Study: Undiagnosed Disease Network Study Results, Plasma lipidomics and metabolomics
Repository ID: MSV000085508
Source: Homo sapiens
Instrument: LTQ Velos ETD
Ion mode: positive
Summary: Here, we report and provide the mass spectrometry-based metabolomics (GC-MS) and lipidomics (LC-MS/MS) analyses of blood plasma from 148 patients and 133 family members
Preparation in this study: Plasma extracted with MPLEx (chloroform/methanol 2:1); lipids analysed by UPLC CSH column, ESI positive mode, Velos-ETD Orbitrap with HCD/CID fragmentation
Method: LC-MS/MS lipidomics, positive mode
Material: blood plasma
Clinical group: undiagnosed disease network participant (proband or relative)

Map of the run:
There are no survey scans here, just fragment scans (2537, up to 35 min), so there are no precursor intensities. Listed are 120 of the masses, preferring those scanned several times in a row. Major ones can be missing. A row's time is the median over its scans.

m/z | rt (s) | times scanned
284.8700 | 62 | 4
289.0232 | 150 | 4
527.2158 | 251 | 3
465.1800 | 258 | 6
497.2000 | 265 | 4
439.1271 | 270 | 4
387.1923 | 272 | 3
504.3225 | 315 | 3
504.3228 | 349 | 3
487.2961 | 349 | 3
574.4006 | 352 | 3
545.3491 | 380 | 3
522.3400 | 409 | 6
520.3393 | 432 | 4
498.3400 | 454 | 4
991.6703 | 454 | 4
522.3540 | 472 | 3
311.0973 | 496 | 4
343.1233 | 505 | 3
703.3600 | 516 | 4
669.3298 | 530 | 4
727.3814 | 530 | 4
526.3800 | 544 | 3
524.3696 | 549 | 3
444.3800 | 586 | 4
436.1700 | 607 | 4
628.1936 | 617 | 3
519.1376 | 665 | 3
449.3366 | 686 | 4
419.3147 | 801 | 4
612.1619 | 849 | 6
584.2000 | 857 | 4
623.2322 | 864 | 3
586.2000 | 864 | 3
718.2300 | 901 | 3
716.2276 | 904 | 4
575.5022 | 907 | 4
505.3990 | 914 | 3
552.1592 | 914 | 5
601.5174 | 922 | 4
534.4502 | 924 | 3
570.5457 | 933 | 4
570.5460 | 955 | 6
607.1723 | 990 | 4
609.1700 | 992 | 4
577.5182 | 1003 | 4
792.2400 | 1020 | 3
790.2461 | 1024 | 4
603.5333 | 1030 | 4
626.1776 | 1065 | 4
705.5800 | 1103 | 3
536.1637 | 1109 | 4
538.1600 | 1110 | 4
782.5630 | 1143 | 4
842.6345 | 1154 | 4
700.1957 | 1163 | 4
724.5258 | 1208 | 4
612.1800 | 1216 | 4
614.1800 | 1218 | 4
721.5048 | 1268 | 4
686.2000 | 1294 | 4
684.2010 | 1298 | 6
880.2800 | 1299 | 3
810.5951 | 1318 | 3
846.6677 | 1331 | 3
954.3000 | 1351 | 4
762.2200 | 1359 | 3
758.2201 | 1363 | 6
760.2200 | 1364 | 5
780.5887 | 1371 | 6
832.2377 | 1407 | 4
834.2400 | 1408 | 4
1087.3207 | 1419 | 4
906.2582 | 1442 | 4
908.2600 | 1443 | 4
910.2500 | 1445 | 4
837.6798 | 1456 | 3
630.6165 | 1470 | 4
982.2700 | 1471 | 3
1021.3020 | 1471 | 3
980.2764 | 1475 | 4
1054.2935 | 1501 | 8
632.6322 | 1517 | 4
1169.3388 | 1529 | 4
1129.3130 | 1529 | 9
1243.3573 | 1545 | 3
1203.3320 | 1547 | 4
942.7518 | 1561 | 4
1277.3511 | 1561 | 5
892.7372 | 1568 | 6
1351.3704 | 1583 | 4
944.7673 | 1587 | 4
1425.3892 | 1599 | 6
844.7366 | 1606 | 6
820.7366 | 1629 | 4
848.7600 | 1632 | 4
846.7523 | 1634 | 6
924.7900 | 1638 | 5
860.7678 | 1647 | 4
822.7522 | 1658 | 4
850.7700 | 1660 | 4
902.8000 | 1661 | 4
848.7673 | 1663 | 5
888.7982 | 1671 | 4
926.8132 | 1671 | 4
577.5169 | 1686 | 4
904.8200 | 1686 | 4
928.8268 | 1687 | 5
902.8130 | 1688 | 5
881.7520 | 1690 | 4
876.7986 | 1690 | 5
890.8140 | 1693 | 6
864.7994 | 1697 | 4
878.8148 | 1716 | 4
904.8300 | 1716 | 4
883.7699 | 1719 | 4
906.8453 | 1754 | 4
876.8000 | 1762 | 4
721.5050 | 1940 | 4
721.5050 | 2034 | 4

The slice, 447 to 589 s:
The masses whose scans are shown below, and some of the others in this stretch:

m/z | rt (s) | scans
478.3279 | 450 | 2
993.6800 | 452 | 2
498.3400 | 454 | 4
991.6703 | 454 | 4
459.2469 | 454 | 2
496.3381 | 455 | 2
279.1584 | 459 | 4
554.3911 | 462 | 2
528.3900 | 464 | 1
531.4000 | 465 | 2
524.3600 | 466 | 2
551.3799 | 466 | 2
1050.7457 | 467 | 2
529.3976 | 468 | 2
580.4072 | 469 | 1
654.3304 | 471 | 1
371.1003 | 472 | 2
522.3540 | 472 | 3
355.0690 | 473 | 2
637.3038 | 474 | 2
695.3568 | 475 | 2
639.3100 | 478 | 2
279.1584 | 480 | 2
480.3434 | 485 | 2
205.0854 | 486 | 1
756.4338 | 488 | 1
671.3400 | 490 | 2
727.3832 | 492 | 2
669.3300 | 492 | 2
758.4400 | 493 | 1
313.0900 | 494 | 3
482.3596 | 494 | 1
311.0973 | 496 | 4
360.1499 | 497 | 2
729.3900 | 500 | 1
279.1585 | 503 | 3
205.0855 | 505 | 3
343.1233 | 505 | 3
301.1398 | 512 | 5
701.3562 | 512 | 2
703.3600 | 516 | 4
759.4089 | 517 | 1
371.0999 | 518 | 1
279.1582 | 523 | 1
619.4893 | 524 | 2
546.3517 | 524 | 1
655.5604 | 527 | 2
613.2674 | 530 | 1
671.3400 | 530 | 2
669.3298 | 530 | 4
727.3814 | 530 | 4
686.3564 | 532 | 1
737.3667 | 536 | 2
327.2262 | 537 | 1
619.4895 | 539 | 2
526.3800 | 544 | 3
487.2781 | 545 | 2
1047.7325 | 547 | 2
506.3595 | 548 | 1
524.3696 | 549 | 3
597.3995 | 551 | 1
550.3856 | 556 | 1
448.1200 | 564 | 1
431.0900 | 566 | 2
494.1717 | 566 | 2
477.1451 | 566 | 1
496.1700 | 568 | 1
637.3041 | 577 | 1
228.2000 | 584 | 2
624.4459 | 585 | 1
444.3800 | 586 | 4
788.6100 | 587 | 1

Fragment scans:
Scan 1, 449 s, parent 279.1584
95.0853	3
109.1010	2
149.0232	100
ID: Tentatively Dibutyl phthalate, CCCCOC(=O)c1ccccc1C(=O)OCCCC or a related isomer (C16H22O4, [M+H]+). Estimated probability 0.52.
Peak formulas, by exact mass: 149.0232: C8H5O3+

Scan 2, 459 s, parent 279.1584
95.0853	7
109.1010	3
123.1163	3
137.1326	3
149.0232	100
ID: Tentatively Dibutyl phthalate, CCCCOC(=O)c1ccccc1C(=O)OCCCC or a related isomer (C16H22O4, [M+H]+). Estimated probability 0.52.
Peak formulas, by exact mass: 95.0853: C7H11+; 149.0232: C8H5O3+

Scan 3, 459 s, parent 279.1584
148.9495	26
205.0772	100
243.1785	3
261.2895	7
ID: The ion is C16H23O4+. A better scan would help confirm this. Much of the strong signal is not assigned to this ion.

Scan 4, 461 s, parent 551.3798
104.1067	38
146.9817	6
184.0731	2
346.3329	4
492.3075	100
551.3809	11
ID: Neutral losses: C3H9N to 492.3075. Fragments with one fitting formula: 104.1067 C5H14NO+. Possible markers: 104.1067 (choline). No confident formula. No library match.

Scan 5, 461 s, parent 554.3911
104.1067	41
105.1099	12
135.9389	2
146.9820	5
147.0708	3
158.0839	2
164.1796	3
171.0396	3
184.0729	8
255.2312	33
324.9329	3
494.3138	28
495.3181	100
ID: Best ion formula, uncertain: C26H57N3O7P+. A better scan would help confirm this. Estimated probability 0.69.
Peak formulas, by exact mass: 104.1067: C5H14NO+; 184.0729: C5H15NO4P+; 255.2312: C16H31O2+; 495.3181: C23H48N2O7P+

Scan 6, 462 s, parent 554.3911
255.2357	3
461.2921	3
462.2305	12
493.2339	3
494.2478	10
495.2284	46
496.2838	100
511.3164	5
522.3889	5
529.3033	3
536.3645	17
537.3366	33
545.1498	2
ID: Best ion formula, uncertain: C26H57N3O7P+. A better scan would help confirm this. Much of the strong signal is not assigned to this ion.

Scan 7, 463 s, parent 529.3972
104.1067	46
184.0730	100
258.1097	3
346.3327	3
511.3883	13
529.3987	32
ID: Neutral losses: H2O to 511.3883. Tentative formulas, best first: C32H53N2O4+ 0.52; C25H58N2O7P+ 0.44. Assuming C32H53N2O4+: assigned product ions: 511.3883 C32H51N2O3+, 104.1067 C5H14NO+. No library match.

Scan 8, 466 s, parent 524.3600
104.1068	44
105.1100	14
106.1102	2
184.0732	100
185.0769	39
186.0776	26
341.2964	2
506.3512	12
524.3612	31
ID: Best ion formula, uncertain: C26H53NO7P+. The selected precursor is its M+2 isotope peak. Estimated probability 0.79.

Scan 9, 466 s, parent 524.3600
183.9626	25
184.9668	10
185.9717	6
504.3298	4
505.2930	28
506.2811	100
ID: Best ion formula, uncertain: C26H53NO7P+. The selected precursor is its M+2 isotope peak.

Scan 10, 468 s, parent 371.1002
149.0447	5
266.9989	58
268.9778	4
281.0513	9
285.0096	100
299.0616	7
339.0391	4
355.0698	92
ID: Likely siloxane background ion. A better scan would help confirm this. Estimated probability 0.93.

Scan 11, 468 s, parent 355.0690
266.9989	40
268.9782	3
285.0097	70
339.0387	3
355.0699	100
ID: Likely siloxane background ion. Estimated probability 0.95.

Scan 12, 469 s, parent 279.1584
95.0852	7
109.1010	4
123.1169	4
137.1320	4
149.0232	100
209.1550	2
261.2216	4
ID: Tentatively Dibutyl phthalate, CCCCOC(=O)c1ccccc1C(=O)OCCCC or a related isomer (C16H22O4, [M+H]+). Estimated probability 0.51.
Peak formulas, by exact mass: 95.0852: C7H11+; 149.0232: C8H5O3+

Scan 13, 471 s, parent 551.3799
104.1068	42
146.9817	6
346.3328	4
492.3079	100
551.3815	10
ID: Neutral losses: C3H9N to 492.3079. Fragments with one fitting formula: 104.1068 C5H14NO+. Possible markers: 104.1068 (choline). No confident formula. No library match.

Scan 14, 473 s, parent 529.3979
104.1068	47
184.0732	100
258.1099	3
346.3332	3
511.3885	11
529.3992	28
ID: Neutral losses: H2O to 511.3885. Tentative formulas, best first: C32H53N2O4+ 0.82; C25H58N2O7P+ 0.16. Top candidate: [M+H]+ of C32H52N2O4. Assuming C32H53N2O4+: assigned ions: 511.3885 C32H51N2O3+, 104.1068 C5H14NO+. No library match.

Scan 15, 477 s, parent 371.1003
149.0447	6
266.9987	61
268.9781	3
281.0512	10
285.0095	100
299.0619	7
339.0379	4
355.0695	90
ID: Likely siloxane background ion. A better scan would help confirm this. Estimated probability 0.93.

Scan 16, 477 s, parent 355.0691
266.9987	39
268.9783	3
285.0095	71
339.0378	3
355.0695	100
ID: Likely siloxane background ion. Estimated probability 0.95.

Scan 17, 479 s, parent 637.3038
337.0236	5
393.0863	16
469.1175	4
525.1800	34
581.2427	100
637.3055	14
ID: Best ion formula, uncertain: C33H51O8P2+. Another ion of the same compound would help confirm this. Estimated probability 0.67.
Peak formulas, by exact mass: 337.0236: C11H15O8P2+; 393.0863: C15H23O8P2+; 525.1800: C25H35O8P2+; 581.2427: C29H43O8P2+; 637.3055: C33H51O8P2+ (precursor)

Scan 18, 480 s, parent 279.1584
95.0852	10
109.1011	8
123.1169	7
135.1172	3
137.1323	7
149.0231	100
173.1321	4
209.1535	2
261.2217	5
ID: Tentatively Dibutyl phthalate, CCCCOC(=O)c1ccccc1C(=O)OCCCC or a related isomer (C16H22O4, [M+H]+). Estimated probability 0.50.
Peak formulas, by exact mass: 95.0852: C7H11+; 109.1011: C8H13+; 123.1169: C9H15+; 137.1323: C10H17+; 149.0231: C8H5O3+

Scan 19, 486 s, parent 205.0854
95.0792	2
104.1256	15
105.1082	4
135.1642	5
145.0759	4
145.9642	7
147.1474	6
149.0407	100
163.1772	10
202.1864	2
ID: Best ion formula, uncertain: C12H13O3+. A better scan would help confirm this. Much of the strong signal is not assigned to this ion.

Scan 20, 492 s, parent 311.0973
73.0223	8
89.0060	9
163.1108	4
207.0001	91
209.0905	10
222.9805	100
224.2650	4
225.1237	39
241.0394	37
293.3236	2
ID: Likely siloxane background ion. A better scan would help confirm this. Estimated probability 0.93.

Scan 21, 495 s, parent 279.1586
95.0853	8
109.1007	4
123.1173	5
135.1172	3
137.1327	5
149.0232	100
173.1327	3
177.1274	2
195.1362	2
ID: Likely formula C16H22O4 ([M+H]+, ion C16H23O4+). Estimated probability 0.97. Class: Benzene and substituted derivatives.
Peak formulas, by exact mass: 95.0853: C7H11+; 123.1173: C9H15+; 137.1327: C10H17+; 149.0232: C8H5O3+

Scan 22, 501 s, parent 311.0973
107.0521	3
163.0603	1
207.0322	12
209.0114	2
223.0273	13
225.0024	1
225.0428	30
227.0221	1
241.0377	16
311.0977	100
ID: Likely siloxane background ion. Estimated probability 0.95.

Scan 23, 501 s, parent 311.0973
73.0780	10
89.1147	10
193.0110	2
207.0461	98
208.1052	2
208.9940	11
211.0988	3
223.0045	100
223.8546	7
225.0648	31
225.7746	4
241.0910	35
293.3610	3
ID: Likely siloxane background ion. A better scan would help confirm this. Estimated probability 0.93.

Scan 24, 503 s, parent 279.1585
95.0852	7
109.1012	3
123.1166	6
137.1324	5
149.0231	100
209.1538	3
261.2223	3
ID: Tentatively Dibutyl phthalate, CCCCOC(=O)c1ccccc1C(=O)OCCCC or a related isomer (C16H22O4, [M+H]+). Estimated probability 0.51.
Peak formulas, by exact mass: 95.0852: C7H11+; 123.1166: C9H15+; 137.1324: C10H17+; 149.0231: C8H5O3+

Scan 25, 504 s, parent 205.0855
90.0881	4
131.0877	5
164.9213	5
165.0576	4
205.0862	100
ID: Best ion formula, uncertain: C12H13O3+. A better scan would help confirm this.

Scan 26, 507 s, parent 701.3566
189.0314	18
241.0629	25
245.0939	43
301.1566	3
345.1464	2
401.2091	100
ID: Best ion formula, uncertain: C35H59O10P2+. Estimated probability 0.75.
Peak formulas, by exact mass: 189.0314: C7H10O4P+; 241.0629: C11H14O4P+; 245.0939: C11H18O4P+; 401.2091: C20H34O6P+

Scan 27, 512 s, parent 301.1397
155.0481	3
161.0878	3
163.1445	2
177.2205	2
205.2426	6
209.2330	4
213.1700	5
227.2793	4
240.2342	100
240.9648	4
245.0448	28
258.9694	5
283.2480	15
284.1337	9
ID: The ion is C16H22NaO4+. Another ion of the same compound would help confirm this.

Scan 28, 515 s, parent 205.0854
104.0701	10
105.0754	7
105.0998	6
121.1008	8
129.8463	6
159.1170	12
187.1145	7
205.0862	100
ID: Best ion formula, uncertain: C12H13O3+. A better scan would help confirm this.

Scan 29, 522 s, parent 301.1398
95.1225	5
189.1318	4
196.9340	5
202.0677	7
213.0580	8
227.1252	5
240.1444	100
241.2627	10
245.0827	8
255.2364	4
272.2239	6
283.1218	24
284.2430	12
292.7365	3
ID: The ion is C16H22NaO4+. Another ion of the same compound would help confirm this.

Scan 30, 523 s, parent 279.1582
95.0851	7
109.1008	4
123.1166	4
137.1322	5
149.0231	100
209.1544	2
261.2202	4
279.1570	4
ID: Likely formula C16H22O4 ([M+H]+, ion C16H23O4+). Estimated probability 0.99.
Peak formulas, by exact mass: 95.0851: C7H11+; 109.1008: C8H13+; 123.1166: C9H15+; 137.1322: C10H17+; 149.0231: C8H5O3+; 279.1570: C16H23O4+ (precursor)

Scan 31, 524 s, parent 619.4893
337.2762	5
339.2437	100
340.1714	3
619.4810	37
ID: Best ion formula, uncertain: C36H68NaO6+. A better scan would help confirm this. Much of the strong signal is not assigned to this ion.

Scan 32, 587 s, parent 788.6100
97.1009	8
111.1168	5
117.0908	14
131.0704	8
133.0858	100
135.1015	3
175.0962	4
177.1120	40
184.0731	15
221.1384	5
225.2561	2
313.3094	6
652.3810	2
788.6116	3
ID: Tentatively CCCCCCCCCCCCCCCCOCCOCCOCCOCCOCCOCCOCCOCCOCCOCCOCCOCCO or a related isomer (C40H82O13, [M+NH4]+). Estimated probability 0.57.
Peak formulas, by exact mass: 97.1009: C7H13+; 111.1168: C8H15+; 117.0908: C6H13O2+; 131.0704: C6H11O3+; 133.0858: C6H13O3+; 177.1120: C8H17O4+; 221.1384: C10H21O5+; 313.3094: C20H41O2+; 788.6116: C40H86NO13+ (precursor)

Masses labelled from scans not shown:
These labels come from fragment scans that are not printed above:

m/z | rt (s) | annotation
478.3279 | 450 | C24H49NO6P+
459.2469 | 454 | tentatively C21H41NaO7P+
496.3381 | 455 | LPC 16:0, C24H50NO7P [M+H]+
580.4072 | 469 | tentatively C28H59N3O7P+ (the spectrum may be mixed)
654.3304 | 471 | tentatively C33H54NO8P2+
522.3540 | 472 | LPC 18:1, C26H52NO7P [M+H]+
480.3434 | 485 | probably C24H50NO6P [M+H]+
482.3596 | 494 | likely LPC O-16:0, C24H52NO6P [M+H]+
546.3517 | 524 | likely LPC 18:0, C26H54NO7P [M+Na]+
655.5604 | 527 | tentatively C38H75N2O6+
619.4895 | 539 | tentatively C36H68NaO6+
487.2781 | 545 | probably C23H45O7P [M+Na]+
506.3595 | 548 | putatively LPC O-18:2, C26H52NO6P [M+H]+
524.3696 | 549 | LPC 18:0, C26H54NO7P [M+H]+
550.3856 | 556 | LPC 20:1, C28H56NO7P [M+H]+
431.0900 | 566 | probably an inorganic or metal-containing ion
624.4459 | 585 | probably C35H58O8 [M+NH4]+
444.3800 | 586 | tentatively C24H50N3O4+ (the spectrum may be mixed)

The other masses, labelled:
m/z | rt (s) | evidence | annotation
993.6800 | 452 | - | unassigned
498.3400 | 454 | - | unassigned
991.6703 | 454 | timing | probably [2M+H]+ of the molecule that gives 496.3381 (LPC 16:0)
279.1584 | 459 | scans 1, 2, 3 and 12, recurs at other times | tentatively Dibutyl phthalate or an isomer, C16H22O4 [M+H]+, usually a lab contaminant (perhaps background, or a peak's tail)
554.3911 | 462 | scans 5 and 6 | tentatively C26H57N3O7P+
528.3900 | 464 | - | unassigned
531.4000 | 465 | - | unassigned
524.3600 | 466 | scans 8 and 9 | perhaps an isotope peak of C26H53NO7P+
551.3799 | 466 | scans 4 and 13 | unassigned
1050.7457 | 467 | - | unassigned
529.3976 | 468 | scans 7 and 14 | unassigned
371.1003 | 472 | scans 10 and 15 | probably a siloxane background ion
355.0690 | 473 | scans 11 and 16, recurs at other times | probably a siloxane background ion (perhaps background, or a peak's tail)
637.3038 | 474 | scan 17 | tentatively C33H51O8P2+
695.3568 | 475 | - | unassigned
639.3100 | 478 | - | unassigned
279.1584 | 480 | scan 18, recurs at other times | tentatively Dibutyl phthalate or an isomer, C16H22O4 [M+H]+, usually a lab contaminant (perhaps background, or a peak's tail)
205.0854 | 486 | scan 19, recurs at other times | tentatively C12H13O3+ (the spectrum may be mixed) (perhaps background, or a peak's tail)
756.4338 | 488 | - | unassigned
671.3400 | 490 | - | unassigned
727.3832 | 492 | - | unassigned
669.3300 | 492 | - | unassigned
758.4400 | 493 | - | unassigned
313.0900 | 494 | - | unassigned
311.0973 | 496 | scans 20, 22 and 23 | probably a siloxane background ion
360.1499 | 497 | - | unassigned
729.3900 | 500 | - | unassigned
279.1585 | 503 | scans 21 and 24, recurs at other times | tentatively Dibutyl phthalate or an isomer, C16H22O4 [M+H]+, usually a lab contaminant (perhaps background, or a peak's tail)
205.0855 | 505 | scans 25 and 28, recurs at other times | tentatively C12H13O3+ (perhaps background, or a peak's tail)
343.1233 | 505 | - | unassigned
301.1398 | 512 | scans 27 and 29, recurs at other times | probably C16H22NaO4+ (perhaps background, or a peak's tail)
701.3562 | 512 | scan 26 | tentatively C35H59O10P2+
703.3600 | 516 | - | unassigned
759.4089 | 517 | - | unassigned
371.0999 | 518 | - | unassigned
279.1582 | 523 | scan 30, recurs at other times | probably C16H22O4 [M+H]+ (perhaps background, or a peak's tail)
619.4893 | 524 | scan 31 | tentatively C36H68NaO6+ (the spectrum may be mixed)
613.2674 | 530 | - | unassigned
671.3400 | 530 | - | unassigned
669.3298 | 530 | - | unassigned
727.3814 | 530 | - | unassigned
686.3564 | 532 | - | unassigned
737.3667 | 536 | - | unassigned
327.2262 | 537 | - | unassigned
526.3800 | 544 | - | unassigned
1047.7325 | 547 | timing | probably [2M+H]+ of the molecule that gives 524.3696 (LPC 18:0)
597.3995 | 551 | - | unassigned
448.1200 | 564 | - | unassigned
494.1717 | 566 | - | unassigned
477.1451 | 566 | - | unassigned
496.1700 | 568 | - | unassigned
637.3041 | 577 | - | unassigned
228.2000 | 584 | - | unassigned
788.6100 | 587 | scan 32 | tentatively CCCCCCCCCCCCCCCCOCCOCCOCCOCCOCCOCCOCCOCCOCCOCCOCCOCCO or an isomer, C40H82O13 [M+NH4]+, usually a lab contaminant

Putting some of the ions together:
- At 455 s, 2 masses probably come from one molecule, LPC 16:0 (C24H50NO7P): 496.3381 [M+H]+ and 991.6703 [2M+H]+.
- At 549 s, 2 masses probably come from one molecule, LPC 18:0 (C26H54NO7P): 524.3696 [M+H]+ and 1047.7325 [2M+H]+.